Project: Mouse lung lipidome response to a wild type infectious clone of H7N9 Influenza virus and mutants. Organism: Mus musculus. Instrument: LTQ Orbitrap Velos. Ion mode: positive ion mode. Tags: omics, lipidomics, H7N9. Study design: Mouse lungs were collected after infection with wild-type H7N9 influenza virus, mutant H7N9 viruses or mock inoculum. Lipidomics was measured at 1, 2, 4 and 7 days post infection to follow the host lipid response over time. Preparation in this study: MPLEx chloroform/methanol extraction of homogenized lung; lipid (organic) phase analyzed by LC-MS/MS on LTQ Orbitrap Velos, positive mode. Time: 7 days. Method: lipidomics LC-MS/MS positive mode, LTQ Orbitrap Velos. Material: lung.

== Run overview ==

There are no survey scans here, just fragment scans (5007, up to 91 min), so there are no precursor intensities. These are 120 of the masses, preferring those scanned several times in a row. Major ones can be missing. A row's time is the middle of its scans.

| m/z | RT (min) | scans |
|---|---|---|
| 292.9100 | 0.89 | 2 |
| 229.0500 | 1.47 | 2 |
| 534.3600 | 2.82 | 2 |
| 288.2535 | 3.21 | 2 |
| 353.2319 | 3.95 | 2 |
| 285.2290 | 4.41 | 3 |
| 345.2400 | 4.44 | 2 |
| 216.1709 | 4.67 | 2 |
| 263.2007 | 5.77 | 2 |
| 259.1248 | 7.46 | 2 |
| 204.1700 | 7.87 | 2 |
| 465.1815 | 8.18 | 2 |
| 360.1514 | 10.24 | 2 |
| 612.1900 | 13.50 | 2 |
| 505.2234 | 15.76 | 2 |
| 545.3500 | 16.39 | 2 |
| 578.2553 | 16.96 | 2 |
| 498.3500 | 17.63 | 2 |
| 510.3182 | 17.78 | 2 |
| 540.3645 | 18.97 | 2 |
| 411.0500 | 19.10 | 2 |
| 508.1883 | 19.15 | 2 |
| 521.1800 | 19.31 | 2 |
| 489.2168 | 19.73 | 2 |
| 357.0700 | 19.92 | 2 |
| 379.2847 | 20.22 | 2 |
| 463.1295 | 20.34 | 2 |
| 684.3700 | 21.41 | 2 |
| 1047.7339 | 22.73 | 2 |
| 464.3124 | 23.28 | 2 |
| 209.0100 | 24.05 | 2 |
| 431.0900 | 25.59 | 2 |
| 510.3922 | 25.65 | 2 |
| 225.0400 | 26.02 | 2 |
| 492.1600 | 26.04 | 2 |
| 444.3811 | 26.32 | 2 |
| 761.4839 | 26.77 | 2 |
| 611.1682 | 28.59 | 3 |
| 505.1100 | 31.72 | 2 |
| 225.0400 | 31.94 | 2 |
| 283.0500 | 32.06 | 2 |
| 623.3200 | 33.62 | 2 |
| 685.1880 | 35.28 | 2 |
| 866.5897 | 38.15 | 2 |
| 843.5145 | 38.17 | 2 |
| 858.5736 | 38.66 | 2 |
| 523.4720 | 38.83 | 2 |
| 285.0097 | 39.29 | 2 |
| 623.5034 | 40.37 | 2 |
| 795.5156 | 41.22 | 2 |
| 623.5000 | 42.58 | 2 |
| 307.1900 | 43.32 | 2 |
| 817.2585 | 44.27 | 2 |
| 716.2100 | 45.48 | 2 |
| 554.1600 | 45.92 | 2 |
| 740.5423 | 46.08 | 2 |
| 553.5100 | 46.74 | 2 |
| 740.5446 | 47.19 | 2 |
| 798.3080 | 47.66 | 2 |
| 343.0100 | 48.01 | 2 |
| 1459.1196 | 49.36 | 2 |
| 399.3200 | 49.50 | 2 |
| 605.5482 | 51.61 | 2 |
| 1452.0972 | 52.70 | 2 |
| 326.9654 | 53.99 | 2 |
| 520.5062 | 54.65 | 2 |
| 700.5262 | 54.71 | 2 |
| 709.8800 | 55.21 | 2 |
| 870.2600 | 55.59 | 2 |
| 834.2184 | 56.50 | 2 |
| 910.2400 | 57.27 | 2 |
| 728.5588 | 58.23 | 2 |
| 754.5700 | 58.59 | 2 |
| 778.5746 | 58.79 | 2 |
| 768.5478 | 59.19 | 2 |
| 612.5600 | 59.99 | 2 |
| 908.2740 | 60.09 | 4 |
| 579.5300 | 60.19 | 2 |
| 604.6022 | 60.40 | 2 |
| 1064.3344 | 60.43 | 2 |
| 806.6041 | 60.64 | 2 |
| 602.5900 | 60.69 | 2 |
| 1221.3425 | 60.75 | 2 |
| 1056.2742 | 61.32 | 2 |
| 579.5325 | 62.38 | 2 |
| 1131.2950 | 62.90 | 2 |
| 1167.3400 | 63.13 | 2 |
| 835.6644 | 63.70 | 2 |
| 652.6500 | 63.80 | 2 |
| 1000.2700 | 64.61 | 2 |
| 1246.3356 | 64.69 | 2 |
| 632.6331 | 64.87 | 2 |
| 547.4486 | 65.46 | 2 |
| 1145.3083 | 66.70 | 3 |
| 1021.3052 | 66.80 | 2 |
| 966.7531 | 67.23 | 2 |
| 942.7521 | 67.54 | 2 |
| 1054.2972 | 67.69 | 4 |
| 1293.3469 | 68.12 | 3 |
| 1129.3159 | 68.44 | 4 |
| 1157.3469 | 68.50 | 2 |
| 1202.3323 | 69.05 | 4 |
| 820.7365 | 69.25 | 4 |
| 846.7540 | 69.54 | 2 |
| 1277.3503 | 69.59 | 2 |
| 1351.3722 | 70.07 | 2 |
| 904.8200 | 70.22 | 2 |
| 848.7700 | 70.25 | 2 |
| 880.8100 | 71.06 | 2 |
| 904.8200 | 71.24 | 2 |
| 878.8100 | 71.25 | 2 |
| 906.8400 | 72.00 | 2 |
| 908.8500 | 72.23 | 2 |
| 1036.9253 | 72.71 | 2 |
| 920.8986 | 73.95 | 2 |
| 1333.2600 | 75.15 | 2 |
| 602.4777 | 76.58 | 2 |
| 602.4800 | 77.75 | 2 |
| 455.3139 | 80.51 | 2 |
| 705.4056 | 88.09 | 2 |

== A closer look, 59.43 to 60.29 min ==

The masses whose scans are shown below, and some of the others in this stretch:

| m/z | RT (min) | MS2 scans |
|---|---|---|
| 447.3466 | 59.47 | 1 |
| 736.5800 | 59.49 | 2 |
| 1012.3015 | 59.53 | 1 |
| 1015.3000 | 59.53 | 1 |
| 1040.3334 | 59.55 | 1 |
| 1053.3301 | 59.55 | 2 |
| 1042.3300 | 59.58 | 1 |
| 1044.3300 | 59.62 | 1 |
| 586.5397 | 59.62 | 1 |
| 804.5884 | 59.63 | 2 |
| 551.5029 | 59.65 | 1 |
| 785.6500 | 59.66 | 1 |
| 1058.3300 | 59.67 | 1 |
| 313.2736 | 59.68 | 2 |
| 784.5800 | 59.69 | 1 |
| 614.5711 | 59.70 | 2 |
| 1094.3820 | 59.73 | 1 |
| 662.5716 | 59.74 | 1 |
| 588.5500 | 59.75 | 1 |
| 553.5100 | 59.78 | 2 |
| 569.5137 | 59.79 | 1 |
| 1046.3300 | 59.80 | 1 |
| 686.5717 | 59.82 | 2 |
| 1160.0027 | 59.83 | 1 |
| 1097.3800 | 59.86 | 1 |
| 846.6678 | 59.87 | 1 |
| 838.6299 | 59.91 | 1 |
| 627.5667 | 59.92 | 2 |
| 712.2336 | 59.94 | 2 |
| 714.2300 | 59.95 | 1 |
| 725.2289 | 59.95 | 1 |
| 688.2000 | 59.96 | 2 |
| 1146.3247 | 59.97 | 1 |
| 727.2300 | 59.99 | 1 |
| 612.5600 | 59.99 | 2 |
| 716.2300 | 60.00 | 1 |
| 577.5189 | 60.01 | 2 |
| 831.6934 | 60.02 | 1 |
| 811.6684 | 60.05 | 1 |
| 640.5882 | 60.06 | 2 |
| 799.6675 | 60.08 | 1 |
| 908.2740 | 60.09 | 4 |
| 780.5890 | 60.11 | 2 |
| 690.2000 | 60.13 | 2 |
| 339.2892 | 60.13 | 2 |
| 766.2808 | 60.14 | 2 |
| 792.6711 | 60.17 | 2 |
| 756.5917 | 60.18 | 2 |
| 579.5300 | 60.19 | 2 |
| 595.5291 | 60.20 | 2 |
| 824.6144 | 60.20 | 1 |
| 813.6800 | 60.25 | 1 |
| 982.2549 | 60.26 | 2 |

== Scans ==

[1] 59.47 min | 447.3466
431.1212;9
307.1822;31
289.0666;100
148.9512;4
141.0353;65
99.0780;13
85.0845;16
Tentative composition C28H47O4+. A better scan would help confirm this. Much of the strong signal is not assigned to this ion.

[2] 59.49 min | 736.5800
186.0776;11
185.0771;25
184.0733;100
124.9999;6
Tentatively the lipid PC O-32:0;O (C40H82NO8P, [M+H]+). A better scan would help confirm this.
Peaks: 124.9999 = C2H6O4P+ | 184.0733 = C5H15NO4P+

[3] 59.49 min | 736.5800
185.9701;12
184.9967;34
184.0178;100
Tentative composition C40H83NO8P+. A better scan would help confirm this. Much of the strong signal is not assigned to this ion.

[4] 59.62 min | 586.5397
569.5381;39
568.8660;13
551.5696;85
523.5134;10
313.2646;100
Tentative composition C35H72NO5+. Much of the strong signal is not assigned to this ion.

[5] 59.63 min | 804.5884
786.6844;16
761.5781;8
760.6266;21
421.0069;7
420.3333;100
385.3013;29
The ion is C47H83NO7P+. A better scan would help confirm this.

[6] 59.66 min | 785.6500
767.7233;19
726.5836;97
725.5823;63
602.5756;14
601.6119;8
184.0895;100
Tentative composition C45H90N2O6P+. A better scan would help confirm this.
Peaks: 725.5823 = C43H82O6P+ | 726.5836 = C42H81NO6P+

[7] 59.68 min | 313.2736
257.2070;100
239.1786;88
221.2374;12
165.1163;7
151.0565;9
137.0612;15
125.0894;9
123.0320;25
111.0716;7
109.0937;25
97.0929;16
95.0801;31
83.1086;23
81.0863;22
Tentative composition C19H37O3+. Much of the strong signal is not assigned to this ion.

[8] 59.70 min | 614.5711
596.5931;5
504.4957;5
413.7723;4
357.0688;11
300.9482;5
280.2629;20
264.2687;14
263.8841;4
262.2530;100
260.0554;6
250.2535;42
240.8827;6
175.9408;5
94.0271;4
Tentatively the lipid Cer 37:0;O4 (C37H75NO5, [M+H]+). A better scan would help confirm this.
Peaks: 250.2535 = C17H32N+ | 262.2530 = C18H32N+ | 264.2687 = C18H34N+ | 280.2629 = C18H34NO+

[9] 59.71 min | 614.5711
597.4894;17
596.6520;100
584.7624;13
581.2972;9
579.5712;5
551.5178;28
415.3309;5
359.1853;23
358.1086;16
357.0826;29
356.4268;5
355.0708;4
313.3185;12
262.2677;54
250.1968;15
Tentative composition C37H76NO5+. Much of the strong signal is not assigned to this ion.

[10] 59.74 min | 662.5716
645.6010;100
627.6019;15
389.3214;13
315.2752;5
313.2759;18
Tentative composition C41H76NO5+. A better scan would help confirm this. Much of the strong signal is not assigned to this ion.

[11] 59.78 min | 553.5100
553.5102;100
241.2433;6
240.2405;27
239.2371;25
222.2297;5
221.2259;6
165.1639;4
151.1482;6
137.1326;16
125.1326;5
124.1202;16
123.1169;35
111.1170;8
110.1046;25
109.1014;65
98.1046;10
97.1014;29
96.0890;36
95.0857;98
Low-mass fragments fit 151.1482 C11H19+, 137.1326 C10H17+, 123.1169 C9H15+, 111.1170 C8H15+, 109.1014 C8H13+, 97.1014 C7H13+, 95.0857 C7H11+.

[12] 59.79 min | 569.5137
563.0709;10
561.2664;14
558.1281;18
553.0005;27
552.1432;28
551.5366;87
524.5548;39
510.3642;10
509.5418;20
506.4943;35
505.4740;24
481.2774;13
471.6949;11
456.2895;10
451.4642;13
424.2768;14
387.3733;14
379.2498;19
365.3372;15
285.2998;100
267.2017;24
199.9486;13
Tentative composition C35H69O5+. A better scan would help confirm this. Much of the strong signal is not assigned to this ion.

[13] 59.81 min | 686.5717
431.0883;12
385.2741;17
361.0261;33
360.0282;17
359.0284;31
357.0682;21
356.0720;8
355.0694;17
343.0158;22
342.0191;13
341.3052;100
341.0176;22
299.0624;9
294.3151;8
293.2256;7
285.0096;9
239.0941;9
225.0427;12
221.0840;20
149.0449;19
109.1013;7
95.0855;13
The ion is C43H76NO5+.

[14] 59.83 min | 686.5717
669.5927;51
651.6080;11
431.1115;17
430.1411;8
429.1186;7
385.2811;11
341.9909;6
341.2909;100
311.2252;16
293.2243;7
Tentative composition C43H76NO5+.

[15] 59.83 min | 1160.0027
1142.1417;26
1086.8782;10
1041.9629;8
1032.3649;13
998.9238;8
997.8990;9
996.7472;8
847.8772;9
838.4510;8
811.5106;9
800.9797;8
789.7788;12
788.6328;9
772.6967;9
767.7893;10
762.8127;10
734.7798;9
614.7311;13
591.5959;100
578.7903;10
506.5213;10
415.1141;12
Tentative composition C70H136NaO10+. Another ion of the same compound would help confirm this.

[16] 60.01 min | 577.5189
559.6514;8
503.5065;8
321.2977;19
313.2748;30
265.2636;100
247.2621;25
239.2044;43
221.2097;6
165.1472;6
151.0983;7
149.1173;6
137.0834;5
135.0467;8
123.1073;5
The ion is C37H69O4+. A better scan would help confirm this.

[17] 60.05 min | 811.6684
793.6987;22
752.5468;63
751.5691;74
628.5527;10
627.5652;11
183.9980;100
Tentative composition C45H93N2NaO6P+. A better scan would help confirm this. Much of the strong signal is not assigned to this ion.

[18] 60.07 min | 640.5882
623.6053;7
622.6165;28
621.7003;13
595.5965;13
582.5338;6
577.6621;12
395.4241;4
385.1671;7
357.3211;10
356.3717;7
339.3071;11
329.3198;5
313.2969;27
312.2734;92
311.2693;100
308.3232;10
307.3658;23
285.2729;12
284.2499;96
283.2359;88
Tentative composition C39H78NO5+. Much of the strong signal is not assigned to this ion.

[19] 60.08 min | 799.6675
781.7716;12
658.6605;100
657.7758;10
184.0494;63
Likely the lipid PE-Cer 44:2;O2 (C46H91N2O6P, [M+H]+).

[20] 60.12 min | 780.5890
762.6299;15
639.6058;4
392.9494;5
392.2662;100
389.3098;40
Tentative composition C45H83NO7P+.

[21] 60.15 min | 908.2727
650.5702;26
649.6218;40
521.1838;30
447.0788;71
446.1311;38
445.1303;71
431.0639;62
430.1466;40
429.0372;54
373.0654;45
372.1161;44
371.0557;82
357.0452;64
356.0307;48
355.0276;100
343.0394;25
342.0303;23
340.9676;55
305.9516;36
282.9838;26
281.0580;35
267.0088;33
Reads as siloxane background ion. A better scan would help confirm this.

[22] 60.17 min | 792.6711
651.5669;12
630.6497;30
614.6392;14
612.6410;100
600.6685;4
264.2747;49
The ion is C48H90NO7+. A better scan would help confirm this.

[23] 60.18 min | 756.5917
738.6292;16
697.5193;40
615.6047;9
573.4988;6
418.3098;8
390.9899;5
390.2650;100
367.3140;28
The ion is C43H83NO7P+. A better scan would help confirm this.
Peaks: 390.2650 = C23H36NO4+ | 418.3098 = C22H45NO4P+ | 573.4988 = C34H70O4P+ | 697.5193 = C40H74O7P+

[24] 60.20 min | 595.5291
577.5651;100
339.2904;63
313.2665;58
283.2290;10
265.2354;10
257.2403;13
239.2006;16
Tentative composition C37H71O5+. Much of the strong signal is not assigned to this ion.

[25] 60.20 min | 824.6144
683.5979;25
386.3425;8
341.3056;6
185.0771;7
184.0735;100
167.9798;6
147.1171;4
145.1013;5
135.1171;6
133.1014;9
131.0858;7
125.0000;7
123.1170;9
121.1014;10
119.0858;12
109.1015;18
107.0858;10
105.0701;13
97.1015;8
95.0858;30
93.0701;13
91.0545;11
The ion is C47H87NO8P+. Class: Glycerophospholipids.
Peaks: 91.0545 = C7H7+ | 93.0701 = C7H9+ | 95.0858 = C7H11+ | 97.1015 = C7H13+ | 105.0701 = C8H9+ | 107.0858 = C8H11+ | 109.1015 = C8H13+ | 119.0858 = C9H11+ | 121.1014 = C9H13+ | 123.1170 = C9H15+ | 125.0000 = C2H6O4P+ | 131.0858 = C10H11+ | 133.1014 = C10H13+ | 135.1171 = C10H15+ | 145.1013 = C11H13+ | 147.1171 = C11H15+ | 184.0735 = C5H15NO4P+ | 341.3056 = C21H41O3+ | 386.3425 = C26H44NO+ | 683.5979 = C45H79O4+

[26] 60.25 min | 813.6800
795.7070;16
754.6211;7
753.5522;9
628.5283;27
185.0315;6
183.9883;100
Tentative composition C47H94N2O6P+. Another ion of the same compound would help confirm this.

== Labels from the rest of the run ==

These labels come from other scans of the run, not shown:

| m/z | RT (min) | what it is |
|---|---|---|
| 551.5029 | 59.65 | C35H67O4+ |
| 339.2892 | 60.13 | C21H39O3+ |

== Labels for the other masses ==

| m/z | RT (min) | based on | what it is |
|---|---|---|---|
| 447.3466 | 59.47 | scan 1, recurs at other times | tentatively C28H47O4+ (the spectrum may be mixed) (perhaps background, or a peak's tail) |
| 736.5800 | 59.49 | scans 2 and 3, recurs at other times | tentatively PC O-32:0;O, C40H82NO8P [M+H]+ (perhaps background, or a peak's tail) |
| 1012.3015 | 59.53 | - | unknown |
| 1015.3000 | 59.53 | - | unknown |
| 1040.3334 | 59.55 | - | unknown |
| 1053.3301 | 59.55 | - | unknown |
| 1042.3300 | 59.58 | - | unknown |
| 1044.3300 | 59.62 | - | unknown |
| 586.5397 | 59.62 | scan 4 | tentatively C35H72NO5+ (the spectrum may be mixed) |
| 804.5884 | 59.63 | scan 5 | probably C47H83NO7P+ |
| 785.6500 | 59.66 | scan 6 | tentatively C45H90N2O6P+ |
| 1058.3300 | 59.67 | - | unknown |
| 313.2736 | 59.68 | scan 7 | tentatively C19H37O3+ (the spectrum may be mixed) |
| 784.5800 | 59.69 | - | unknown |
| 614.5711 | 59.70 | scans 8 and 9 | tentatively Cer 37:0;O4, C37H75NO5 [M+H]+ |
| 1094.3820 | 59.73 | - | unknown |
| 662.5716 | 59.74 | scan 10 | tentatively C41H76NO5+ (the spectrum may be mixed) |
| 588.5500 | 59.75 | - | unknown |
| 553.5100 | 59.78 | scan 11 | unknown |
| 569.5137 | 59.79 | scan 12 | tentatively C35H69O5+ (the spectrum may be mixed) |
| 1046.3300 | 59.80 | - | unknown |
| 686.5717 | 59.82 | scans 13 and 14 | probably C43H76NO5+ |
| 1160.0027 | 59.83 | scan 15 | tentatively C70H136NaO10+ |
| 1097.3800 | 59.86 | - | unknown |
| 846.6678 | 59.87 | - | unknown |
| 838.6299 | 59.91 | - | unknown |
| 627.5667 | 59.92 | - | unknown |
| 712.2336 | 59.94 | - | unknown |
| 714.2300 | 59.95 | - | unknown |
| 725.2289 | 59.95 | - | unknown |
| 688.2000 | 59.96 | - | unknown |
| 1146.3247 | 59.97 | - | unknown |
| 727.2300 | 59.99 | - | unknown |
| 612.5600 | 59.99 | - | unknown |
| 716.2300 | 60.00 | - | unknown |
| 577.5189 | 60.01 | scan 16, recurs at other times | probably C37H69O4+ (perhaps background, or a peak's tail) |
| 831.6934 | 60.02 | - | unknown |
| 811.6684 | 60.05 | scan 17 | tentatively C45H93N2NaO6P+ (the spectrum may be mixed) |
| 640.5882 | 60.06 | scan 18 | tentatively C39H78NO5+ (the spectrum may be mixed) |
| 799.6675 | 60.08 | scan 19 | likely PE-Cer 44:2;O2, C46H91N2O6P [M+H]+ |
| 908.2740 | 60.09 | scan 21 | probably a siloxane background ion |
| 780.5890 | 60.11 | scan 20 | tentatively C45H83NO7P+ |
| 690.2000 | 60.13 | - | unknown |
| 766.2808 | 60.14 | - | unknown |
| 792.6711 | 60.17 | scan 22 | probably C48H90NO7+ |
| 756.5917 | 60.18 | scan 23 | probably C43H83NO7P+ |
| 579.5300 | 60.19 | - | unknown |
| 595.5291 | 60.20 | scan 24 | tentatively C37H71O5+ (the spectrum may be mixed) |
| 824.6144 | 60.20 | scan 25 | C47H87NO8P+ |
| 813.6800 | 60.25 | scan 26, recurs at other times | tentatively C47H94N2O6P+ (perhaps background, or a peak's tail) |
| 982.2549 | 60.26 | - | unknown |